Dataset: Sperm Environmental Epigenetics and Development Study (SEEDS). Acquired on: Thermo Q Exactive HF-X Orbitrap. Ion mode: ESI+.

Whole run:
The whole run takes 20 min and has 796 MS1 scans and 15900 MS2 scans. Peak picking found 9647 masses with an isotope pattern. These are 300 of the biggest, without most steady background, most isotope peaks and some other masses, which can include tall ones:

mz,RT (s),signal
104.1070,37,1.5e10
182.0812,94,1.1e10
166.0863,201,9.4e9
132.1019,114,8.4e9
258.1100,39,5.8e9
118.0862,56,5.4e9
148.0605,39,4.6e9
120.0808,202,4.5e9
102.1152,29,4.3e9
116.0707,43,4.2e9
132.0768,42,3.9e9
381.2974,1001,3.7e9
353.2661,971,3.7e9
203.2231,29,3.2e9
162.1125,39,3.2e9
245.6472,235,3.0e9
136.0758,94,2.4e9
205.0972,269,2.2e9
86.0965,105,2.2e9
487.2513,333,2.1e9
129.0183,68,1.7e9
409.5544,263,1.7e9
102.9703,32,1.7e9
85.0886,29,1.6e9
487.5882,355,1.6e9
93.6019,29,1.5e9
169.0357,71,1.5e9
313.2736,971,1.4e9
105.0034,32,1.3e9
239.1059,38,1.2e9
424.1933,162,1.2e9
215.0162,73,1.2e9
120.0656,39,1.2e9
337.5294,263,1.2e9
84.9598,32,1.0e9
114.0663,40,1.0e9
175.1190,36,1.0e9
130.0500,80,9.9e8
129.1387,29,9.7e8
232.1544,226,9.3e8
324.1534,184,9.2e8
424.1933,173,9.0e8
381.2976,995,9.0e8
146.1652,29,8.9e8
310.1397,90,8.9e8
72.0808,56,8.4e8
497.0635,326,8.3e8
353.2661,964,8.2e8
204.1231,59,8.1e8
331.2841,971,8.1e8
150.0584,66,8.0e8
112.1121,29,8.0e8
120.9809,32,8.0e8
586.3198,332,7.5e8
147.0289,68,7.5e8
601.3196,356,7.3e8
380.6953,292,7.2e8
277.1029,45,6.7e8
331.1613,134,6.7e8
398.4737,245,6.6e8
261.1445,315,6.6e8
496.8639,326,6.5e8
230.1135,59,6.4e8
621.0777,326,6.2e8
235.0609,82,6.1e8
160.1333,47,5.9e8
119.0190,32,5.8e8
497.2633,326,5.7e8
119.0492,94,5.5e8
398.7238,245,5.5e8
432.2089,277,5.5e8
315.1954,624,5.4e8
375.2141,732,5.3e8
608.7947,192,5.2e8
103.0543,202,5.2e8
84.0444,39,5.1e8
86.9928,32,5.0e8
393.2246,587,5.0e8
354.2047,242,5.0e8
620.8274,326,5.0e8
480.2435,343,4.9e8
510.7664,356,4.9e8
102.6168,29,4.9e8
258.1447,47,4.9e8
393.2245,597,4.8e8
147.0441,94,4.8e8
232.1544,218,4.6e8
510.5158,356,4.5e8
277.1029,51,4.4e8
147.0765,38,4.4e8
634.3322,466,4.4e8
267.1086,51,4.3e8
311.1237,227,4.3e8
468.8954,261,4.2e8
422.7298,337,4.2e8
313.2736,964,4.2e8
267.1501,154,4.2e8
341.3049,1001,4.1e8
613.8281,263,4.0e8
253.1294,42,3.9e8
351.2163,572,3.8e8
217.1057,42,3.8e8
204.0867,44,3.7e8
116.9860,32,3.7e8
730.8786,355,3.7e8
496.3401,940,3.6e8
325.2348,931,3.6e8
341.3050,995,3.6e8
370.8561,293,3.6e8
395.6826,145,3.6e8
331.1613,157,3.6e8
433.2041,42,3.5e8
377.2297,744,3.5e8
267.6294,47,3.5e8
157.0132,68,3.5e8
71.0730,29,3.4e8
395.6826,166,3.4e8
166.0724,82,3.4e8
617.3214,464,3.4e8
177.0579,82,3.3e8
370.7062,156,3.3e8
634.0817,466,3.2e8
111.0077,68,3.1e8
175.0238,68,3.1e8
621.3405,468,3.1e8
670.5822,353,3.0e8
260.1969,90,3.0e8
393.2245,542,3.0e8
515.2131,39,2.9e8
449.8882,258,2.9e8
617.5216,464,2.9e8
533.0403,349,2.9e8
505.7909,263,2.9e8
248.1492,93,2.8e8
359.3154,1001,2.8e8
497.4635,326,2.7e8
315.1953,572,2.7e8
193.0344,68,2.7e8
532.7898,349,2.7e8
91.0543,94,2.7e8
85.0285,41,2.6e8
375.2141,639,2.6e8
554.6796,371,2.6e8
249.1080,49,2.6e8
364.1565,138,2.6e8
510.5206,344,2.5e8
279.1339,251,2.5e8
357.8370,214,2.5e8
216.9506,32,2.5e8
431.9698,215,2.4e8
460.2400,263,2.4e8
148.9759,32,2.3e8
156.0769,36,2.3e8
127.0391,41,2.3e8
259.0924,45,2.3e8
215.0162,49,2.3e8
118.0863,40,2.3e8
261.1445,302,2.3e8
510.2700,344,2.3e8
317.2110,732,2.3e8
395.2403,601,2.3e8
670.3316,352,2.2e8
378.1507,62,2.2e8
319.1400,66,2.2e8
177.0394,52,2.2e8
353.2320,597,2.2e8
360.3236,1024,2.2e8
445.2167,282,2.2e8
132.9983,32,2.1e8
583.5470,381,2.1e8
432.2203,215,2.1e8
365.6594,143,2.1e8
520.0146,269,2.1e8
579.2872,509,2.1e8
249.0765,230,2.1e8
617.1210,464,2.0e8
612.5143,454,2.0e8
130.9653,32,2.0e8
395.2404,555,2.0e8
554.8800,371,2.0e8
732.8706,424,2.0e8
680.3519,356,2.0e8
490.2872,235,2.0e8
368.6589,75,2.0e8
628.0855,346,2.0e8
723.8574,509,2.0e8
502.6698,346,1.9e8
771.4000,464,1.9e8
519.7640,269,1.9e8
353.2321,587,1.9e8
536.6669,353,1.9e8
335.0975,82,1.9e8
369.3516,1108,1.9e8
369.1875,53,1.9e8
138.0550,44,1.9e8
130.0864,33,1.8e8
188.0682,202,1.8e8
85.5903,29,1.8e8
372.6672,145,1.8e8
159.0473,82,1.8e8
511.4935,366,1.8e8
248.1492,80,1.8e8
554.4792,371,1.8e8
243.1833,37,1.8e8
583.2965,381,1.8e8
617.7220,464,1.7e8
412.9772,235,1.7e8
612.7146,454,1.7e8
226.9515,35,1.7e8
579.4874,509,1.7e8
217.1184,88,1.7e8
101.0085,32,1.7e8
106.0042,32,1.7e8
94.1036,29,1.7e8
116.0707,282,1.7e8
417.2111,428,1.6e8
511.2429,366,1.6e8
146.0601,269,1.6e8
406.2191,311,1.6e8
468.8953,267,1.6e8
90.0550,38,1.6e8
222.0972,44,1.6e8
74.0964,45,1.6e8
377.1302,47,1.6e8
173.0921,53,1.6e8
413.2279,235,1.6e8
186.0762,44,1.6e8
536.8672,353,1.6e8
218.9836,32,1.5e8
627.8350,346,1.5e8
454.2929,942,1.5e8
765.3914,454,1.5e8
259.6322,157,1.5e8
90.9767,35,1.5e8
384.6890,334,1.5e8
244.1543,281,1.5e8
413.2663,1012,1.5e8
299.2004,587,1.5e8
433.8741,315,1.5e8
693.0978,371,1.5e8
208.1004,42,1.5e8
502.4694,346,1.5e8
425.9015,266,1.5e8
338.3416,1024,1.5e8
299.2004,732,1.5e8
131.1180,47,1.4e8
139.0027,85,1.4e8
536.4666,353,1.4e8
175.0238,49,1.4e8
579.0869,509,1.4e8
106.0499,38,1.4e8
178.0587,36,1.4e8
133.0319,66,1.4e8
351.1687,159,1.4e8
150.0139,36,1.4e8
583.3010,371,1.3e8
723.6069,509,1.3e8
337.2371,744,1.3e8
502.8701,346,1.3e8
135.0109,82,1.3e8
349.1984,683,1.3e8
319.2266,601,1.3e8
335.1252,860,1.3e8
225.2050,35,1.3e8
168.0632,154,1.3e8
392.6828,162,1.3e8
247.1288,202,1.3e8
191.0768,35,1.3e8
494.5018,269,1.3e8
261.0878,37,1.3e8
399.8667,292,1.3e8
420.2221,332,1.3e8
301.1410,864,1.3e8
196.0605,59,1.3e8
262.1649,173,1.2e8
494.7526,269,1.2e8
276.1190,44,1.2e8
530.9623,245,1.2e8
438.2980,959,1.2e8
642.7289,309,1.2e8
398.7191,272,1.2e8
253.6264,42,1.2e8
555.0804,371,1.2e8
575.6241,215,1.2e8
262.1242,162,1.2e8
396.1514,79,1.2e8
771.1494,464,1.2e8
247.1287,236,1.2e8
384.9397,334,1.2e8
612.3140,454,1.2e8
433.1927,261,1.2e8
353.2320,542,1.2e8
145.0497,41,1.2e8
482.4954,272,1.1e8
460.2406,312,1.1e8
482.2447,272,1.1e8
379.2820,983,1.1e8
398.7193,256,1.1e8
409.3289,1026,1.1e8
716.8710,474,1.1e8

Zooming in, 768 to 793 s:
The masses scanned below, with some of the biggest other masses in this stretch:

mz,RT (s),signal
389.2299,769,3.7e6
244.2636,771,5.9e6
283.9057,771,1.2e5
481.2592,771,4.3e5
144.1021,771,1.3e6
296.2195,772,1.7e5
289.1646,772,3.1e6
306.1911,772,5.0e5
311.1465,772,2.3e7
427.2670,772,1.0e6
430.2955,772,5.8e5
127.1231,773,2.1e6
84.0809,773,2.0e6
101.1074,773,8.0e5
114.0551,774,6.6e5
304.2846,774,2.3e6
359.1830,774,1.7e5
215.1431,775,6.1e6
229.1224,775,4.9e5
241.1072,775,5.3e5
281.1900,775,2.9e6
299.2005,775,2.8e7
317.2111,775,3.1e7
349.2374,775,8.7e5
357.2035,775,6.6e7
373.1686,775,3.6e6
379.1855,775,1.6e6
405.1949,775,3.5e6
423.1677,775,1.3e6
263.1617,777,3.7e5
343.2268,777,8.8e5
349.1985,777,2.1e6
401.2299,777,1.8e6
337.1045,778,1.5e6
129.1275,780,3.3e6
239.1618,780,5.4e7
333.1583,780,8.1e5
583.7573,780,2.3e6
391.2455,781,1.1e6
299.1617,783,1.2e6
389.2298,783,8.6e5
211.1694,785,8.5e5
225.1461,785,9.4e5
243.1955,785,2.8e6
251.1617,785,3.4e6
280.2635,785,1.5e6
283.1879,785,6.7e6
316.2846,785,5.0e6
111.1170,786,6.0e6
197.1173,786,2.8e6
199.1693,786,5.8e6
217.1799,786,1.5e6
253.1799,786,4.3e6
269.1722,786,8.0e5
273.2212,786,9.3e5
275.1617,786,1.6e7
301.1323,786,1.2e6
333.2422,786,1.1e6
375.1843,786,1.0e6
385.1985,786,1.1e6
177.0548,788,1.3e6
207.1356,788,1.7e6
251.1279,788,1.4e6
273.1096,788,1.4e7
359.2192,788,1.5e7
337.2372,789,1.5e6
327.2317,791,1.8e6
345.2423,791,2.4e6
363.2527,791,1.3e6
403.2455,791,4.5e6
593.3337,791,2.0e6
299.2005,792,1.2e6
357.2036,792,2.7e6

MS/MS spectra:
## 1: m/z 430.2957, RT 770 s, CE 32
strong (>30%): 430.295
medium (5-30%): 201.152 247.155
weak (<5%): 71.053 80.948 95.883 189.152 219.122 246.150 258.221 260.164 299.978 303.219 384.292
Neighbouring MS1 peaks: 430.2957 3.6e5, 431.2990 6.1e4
The ion is C26H40NO4+.
Assigned peaks: 430.295: C26H40NO4+ precursor | 303.219: C19H29NO2+• | 260.164: C16H22NO2+ | 258.221: C18H28N+ | 201.152: C14H19N+• | 189.152: C13H19N+•

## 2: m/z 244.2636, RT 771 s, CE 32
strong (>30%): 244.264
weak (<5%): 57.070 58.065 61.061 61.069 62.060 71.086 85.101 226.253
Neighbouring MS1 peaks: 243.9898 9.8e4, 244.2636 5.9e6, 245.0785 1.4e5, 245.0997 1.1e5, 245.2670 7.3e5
Ion C15H34NO+, likely [M+H]+ of C15H33NO; structure open.
Possible structures for C15H33NO [M+H]+ (probability): 2-(tridecan-2-ylamino)ethanol, CCCCCCCCCCCC(C)NCCO: 0.15 | something else: 0.85
Assigned peaks: 244.264: C15H34NO+ precursor | 226.253: C15H32N+ | 85.101: C6H13+ | 71.086: C5H11+ | 62.060: C2H8NO+ | 58.065: C3H8N+ | 57.070: C4H9+

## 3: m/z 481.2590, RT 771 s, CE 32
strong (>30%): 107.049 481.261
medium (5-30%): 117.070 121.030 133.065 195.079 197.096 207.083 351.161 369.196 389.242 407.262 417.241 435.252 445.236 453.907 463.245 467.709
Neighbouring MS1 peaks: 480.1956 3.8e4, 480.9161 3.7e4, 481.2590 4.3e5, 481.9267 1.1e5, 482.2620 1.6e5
Small ions: 117.070 C9H9+, 107.049 C7H7O+.

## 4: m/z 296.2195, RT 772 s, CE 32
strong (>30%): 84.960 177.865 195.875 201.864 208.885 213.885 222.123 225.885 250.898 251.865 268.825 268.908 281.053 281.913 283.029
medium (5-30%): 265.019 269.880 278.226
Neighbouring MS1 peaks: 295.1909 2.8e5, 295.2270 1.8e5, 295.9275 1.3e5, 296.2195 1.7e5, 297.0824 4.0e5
Reads as inorganic or metal-containing ion. The spectrum may be mixed.

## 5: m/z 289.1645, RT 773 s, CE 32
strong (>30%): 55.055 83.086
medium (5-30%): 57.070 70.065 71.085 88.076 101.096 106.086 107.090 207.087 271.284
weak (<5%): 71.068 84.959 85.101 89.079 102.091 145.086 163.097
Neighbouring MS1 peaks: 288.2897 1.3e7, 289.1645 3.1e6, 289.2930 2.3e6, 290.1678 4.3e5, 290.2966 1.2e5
The ion is C14H25O6+.
Possible structures for C14H24O6 [M+H]+ (probability): 1,3,10,12-tetraoxacyclooctadecane-2,11-dione, O=C1OCCCCCCOC(=O)OCCCCCCO1: 0.46 | something else: 0.54
Assigned peaks: 207.087: C8H15O6+ | 101.096: C6H13O+ | 83.086: C6H11+ | 71.085: C5H11+ | 57.070: C4H9+ | 55.055: C4H7+

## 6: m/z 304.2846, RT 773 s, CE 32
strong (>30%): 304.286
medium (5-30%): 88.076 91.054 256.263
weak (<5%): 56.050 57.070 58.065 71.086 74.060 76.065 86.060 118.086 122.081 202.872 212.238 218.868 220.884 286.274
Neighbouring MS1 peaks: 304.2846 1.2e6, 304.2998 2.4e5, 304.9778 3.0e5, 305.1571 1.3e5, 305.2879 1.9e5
The ion is C17H38NO3+.
Assigned peaks: 304.286: C17H38NO3+ precursor | 286.274: C17H36NO2+ | 256.263: C16H34NO+ | 212.238: C14H30N+ | 122.081: C4H12NO3+ | 118.086: C5H12NO2+ | 91.054: C7H7+ | 88.076: C4H10NO+ | 74.060: C3H8NO+ | 71.086: C5H11+ | 58.065: C3H8N+ | 57.070: C4H9+ | 56.050: C3H6N+

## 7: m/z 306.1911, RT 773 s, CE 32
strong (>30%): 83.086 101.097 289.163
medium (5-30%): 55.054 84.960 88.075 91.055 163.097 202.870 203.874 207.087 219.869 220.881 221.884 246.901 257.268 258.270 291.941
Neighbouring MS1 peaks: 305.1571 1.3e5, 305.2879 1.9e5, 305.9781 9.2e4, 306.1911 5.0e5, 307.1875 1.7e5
Comes out with scan 5, and the two masses fit one molecule, C14H24O6, as [M+H]+ there and [M+NH4]+ here. The ion is then C14H28NO6+.
Possible structures for C14H24O6 [M+NH4]+ (probability): 1,3,10,12-tetraoxacyclooctadecane-2,11-dione, O=C1OCCCCCCOC(=O)OCCCCCCO1: 0.49 | 6,14-dimethyl-1,3,9,11-tetraoxacyclohexadecane-2,10-dione, CC1CCOC(=O)OCCC(C)CCOC(=O)OCC1: 0.07 | something else: 0.44
Assigned peaks: 207.087: C8H15O6+ | 163.097: C7H15O4+ | 101.097: C6H13O+ | 91.055: C7H7+ | 83.086: C6H11+ | 55.054: C4H7+

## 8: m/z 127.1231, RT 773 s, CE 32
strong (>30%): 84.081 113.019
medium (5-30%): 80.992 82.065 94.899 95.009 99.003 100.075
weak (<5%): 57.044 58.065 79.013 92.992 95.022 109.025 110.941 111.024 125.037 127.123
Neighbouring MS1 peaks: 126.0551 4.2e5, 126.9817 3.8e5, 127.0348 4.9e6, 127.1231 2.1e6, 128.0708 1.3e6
Small ions: 84.081 C5H10N+, 82.065 C5H8N+. The spectrum may be mixed.

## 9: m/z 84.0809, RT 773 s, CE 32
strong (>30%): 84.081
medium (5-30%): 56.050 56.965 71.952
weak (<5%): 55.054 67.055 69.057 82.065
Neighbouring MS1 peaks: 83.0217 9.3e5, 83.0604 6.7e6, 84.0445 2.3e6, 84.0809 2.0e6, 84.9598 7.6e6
The ion is C5H10N+.
Possible structures (probability): Prolinol, OCC1CCCN1 as [M+H-H2O]+: 0.18 | piperidin-3-ol, OC1CCCNC1 as [M+H-H2O]+: 0.10 | Tetrahydropyridine, C1=CNCCC1 as [M+H]+: 0.05 | something else: 0.67
Assigned peaks: 84.081: C5H10N+ precursor | 67.055: C5H7+ | 56.050: C3H6N+ | 55.054: C4H7+

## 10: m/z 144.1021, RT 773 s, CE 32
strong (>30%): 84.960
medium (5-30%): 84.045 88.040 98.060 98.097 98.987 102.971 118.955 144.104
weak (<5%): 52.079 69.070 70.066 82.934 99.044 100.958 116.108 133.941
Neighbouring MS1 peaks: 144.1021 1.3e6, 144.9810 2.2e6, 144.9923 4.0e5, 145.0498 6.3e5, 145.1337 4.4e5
The ion is C7H14NO2+. Some main peaks are unassigned, so the spectrum may be mixed.

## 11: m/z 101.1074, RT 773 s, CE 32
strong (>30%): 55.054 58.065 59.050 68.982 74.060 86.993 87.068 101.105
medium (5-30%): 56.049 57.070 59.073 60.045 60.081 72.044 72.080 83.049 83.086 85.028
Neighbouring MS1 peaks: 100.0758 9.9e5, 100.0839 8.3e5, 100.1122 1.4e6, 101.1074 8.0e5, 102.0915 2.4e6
The ion is C5H13N2+. This ion alone may not settle the call. Some main peaks are unassigned, so the spectrum may be mixed. The spectrum may be mixed.

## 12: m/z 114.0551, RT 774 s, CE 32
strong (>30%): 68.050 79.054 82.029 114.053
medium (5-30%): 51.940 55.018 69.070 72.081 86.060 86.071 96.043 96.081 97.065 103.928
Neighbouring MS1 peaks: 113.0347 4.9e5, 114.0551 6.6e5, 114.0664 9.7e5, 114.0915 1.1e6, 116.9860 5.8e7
Ion C5H8NO2+, likely [M+H]+ of C5H7NO2; structure open. The spectrum may be mixed.

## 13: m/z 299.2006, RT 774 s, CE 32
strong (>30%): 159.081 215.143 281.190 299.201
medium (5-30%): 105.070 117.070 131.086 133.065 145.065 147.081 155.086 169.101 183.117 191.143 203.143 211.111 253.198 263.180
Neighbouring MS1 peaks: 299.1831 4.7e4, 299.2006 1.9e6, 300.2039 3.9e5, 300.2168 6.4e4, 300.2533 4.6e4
The ion is C20H27O2+.
Assigned peaks: 299.201: C20H27O2+ precursor | 281.190: C20H25O+ | 263.180: C20H23+ | 215.143: C15H19O+ | 211.111: C15H15O+ | 203.143: C14H19O+ | 191.143: C13H19O+ | 183.117: C14H15+ | 169.101: C13H13+ | 159.081: C11H11O+ | 155.086: C12H11+ | 147.081: C10H11O+ | 145.065: C10H9O+ | 133.065: C9H9O+ | 131.086: C10H11+ | 117.070: C9H9+ | 105.070: C8H9+

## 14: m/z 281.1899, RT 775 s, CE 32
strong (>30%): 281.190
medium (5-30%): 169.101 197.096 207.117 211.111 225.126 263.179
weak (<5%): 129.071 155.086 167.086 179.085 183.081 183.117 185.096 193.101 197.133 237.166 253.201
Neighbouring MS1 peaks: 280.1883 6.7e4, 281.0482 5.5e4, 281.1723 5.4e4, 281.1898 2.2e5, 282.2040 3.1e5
The ion is C20H25O+. May be an in-source fragment.
Assigned peaks: 281.190: C20H25O+ precursor | 263.179: C20H23+ | 211.111: C15H15O+ | 207.117: C16H15+ | 197.133: C15H17+ | 197.096: C14H13O+ | 193.101: C15H13+ | 185.096: C13H13O+ | 183.117: C14H15+ | 183.081: C13H11O+ | 179.085: C14H11+ | 169.101: C13H13+ | 167.086: C13H11+ | 155.086: C12H11+ | 129.071: C10H9+

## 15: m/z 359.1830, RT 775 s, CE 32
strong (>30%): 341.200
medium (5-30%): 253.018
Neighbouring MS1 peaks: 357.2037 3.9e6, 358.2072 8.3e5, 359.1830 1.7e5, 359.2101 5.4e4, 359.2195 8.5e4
The ion is C19H28NaO5+. This ion alone may not settle the call.

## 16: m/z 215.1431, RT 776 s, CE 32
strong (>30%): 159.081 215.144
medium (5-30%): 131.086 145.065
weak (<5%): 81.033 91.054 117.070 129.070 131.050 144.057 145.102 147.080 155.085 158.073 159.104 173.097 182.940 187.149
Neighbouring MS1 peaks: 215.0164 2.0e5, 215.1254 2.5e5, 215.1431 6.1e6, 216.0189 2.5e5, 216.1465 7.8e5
The ion is C15H19O+. May be an in-source fragment.
Assigned peaks: 215.144: C15H19O+ precursor | 173.097: C12H13O+ | 159.081: C11H11O+ | 145.065: C10H9O+ | 131.086: C10H11+

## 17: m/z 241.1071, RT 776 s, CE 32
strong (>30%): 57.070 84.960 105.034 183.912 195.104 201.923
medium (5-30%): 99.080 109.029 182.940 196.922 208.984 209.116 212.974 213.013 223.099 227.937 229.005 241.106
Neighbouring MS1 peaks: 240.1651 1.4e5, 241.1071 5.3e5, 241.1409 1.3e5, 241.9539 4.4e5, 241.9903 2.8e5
Ion formula probably C12H17O5+.

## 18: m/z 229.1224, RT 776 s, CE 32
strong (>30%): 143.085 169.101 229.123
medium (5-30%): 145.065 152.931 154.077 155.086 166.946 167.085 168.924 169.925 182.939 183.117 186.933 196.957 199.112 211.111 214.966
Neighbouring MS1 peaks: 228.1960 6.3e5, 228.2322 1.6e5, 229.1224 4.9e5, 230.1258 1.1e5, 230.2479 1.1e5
The ion is C15H17O2+.
Assigned peaks: 229.123: C15H17O2+ precursor | 211.111: C15H15O+ | 199.112: C14H15O+ | 183.117: C14H15+ | 169.101: C13H13+ | 167.085: C13H11+ | 155.086: C12H11+ | 145.065: C10H9O+ | 143.085: C11H11+

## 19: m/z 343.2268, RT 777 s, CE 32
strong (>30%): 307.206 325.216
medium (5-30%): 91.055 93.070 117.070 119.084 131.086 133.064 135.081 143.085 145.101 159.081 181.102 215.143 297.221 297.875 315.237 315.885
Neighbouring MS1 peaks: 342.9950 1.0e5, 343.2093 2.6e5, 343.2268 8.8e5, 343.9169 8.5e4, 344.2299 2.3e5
The ion is C22H31O3+.
Assigned peaks: 325.216: C22H29O2+ | 307.206: C22H27O+ | 297.221: C21H29O+ | 215.143: C15H19O+ | 181.102: C14H13+ | 159.081: C11H11O+ | 145.101: C11H13+ | 143.085: C11H11+ | 135.081: C9H11O+ | 133.064: C9H9O+ | 131.086: C10H11+ | 117.070: C9H9+ | 93.070: C7H9+ | 91.055: C7H7+

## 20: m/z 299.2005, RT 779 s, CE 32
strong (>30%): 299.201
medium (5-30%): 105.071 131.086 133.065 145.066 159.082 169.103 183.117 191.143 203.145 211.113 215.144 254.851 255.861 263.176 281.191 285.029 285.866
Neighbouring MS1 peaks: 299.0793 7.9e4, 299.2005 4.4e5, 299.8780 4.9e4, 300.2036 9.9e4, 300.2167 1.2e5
The ion is C20H27O2+. This ion alone may not settle the call.
Assigned peaks: 299.201: C20H27O2+ precursor | 281.191: C20H25O+ | 215.144: C15H19O+ | 211.113: C15H15O+ | 191.143: C13H19O+ | 183.117: C14H15+ | 159.082: C11H11O+ | 145.066: C10H9O+ | 133.065: C9H9O+ | 131.086: C10H11+ | 105.071: C8H9+

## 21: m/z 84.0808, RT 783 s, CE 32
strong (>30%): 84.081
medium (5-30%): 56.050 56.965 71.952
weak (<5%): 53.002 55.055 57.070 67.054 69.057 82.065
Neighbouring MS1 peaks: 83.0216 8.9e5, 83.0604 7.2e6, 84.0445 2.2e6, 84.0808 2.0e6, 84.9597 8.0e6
The ion is C5H10N+.
Possible structures (probability): Prolinol, OCC1CCCN1 as [M+H-H2O]+: 0.09 | piperidin-3-ol, OC1CCCNC1 as [M+H-H2O]+: 0.09 | Tetrahydropyridine, C1=CNCCC1 as [M+H]+: 0.05 | something else: 0.77
Assigned peaks: 84.081: C5H10N+ precursor | 67.054: C5H7+ | 56.050: C3H6N+ | 55.055: C4H7+

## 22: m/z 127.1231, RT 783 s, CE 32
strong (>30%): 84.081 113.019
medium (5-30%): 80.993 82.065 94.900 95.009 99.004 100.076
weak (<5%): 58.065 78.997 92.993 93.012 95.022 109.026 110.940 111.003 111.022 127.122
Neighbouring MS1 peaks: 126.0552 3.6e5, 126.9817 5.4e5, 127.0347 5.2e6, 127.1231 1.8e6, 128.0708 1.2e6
Ion formula probably C7H15N2+. The call may need more than this one scan. Some main peaks are unassigned, so the spectrum may be mixed. The spectrum may be mixed.

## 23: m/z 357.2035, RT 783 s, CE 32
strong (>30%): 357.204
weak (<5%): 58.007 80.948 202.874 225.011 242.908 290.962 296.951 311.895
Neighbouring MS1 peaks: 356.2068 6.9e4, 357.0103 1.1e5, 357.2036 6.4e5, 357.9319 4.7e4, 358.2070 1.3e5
Ion formula probably C20H30NaO4+. A better scan would help confirm this.

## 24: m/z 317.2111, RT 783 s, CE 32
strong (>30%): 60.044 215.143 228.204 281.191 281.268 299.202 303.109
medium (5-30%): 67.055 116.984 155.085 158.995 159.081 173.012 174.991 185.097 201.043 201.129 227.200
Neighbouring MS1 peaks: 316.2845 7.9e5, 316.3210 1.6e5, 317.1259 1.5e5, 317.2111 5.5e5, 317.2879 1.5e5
Precursor loses 2 H2O to 281.191. Small ions: 155.085 C12H11+, 67.055 C5H7+, 60.044 C2H6NO+.

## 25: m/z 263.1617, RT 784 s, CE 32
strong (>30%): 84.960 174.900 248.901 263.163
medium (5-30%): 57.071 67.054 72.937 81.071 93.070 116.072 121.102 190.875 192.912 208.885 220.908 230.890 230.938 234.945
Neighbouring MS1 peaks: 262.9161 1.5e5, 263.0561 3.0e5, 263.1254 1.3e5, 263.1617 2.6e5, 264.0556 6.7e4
Reads as inorganic or metal-containing ion. The spectrum may be mixed.

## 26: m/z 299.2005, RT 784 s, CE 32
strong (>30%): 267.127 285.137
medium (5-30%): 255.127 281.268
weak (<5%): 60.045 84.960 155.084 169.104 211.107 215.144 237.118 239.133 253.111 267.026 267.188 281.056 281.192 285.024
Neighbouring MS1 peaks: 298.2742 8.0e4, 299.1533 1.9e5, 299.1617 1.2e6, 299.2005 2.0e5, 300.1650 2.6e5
The ion is C20H27O2+. A better scan would help confirm this. Some main peaks are unassigned, so the spectrum may be mixed. The spectrum may be mixed.

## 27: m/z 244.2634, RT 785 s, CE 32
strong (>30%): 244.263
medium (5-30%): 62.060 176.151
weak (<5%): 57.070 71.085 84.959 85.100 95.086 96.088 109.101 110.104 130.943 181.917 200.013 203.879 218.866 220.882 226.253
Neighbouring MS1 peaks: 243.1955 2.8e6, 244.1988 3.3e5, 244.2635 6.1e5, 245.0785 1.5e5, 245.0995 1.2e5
Ion C15H34NO+, likely [M+H]+ of C15H33NO; structure open. The spectrum may be mixed.

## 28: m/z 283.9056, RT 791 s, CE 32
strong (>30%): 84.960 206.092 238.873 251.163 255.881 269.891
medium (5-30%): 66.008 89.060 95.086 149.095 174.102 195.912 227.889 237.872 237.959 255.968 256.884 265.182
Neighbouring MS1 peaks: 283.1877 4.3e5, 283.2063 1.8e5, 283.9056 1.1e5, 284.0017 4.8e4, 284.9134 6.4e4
Reads as inorganic or metal-containing ion. A better scan would help confirm this. The spectrum may be mixed.

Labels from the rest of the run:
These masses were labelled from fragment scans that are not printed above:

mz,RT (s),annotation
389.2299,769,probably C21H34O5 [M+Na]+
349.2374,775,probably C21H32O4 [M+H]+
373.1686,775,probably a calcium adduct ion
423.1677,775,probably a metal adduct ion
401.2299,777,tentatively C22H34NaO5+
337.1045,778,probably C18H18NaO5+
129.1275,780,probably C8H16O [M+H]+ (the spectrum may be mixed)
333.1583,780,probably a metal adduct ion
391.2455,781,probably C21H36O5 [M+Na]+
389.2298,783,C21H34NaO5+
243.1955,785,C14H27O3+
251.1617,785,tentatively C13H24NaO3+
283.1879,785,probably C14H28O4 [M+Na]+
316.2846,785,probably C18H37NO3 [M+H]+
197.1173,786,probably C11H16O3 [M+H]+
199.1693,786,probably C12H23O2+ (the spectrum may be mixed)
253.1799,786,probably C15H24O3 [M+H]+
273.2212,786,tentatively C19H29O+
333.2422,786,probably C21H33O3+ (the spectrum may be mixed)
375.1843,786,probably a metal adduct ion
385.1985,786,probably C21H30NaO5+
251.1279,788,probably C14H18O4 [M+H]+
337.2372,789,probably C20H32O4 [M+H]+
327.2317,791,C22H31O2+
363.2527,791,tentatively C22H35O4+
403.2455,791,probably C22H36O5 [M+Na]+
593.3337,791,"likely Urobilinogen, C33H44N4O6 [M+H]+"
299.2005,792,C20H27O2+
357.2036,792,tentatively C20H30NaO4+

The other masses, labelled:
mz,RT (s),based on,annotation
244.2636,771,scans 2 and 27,probably C15H33NO [M+H]+
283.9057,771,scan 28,probably an inorganic or metal-containing ion
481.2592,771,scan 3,unassigned
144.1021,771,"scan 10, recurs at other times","probably C7H14NO2+ (the spectrum may be mixed) (perhaps background, or a peak's tail)"
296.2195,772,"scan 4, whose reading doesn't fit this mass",unassigned
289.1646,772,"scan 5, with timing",probably [M+H]+ of the molecule that gives 306.1911 (C14H24O6)
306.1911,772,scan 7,probably C14H24O6 [M+NH4]+
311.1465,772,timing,probably [M+Na]+ of the molecule that gives 306.1911 (C14H24O6)
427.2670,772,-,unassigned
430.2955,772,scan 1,C26H40NO4+
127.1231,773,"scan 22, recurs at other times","tentatively C7H15N2+ (the spectrum may be mixed) (perhaps background, or a peak's tail)"
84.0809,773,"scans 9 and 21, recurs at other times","C5H10N+ (perhaps background, or a peak's tail)"
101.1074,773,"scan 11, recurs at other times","probably C5H13N2+ (the spectrum may be mixed) (perhaps background, or a peak's tail)"
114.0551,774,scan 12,probably C5H7NO2 [M+H]+ (the spectrum may be mixed)
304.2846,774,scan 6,C17H38NO3+
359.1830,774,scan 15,probably C19H28NaO5+
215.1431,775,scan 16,C15H19O+
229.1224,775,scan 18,C15H17O2+
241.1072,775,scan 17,tentatively C12H17O5+
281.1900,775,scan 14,C20H25O+
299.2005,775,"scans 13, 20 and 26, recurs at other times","C20H27O2+ (perhaps background, or a peak's tail)"
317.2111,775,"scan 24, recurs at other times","unassigned (perhaps background, or a peak's tail)"
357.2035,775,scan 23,tentatively C20H30NaO4+
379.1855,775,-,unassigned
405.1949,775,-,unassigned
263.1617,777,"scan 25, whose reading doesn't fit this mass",unassigned
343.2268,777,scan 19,C22H31O3+
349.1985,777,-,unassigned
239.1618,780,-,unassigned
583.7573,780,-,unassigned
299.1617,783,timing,probably [M+K]+ of the molecule that gives 283.1879 (C14H28O4)
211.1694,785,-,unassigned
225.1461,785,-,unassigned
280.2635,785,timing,probably [M+H-2H2O]+ of the molecule that gives 316.2846 (C18H37NO3)
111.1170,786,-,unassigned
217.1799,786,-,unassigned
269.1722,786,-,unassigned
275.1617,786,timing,probably [M+Na]+ of the molecule that gives 253.1799 (C15H24O3)
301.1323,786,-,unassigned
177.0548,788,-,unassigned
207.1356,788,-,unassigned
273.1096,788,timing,probably [M+Na]+ of the molecule that gives 251.1279 (C14H18O4)
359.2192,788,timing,probably [M+Na]+ of the molecule that gives 337.2372 (C20H32O4)
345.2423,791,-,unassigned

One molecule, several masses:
- At 772 s, 3 masses probably come from one molecule, C14H24O6: 306.1911 [M+NH4]+, 289.1646 [M+H]+ and 311.1465 [M+Na]+.
- At 785 s, 2 masses probably come from one molecule, C14H28O4: 283.1879 [M+Na]+ and 299.1617 [M+K]+.
- At 785 s, 2 masses probably come from one molecule, C18H37NO3: 316.2846 [M+H]+ and 280.2635 [M+H-2H2O]+.
- At 786 s, 2 masses probably come from one molecule, C15H24O3: 253.1799 [M+H]+ and 275.1617 [M+Na]+.
- At 788 s, 2 masses probably come from one molecule, C14H18O4: 251.1279 [M+H]+ and 273.1096 [M+Na]+.
- At 789 s, 2 masses probably come from one molecule, C20H32O4: 337.2372 [M+H]+ and 359.2192 [M+Na]+.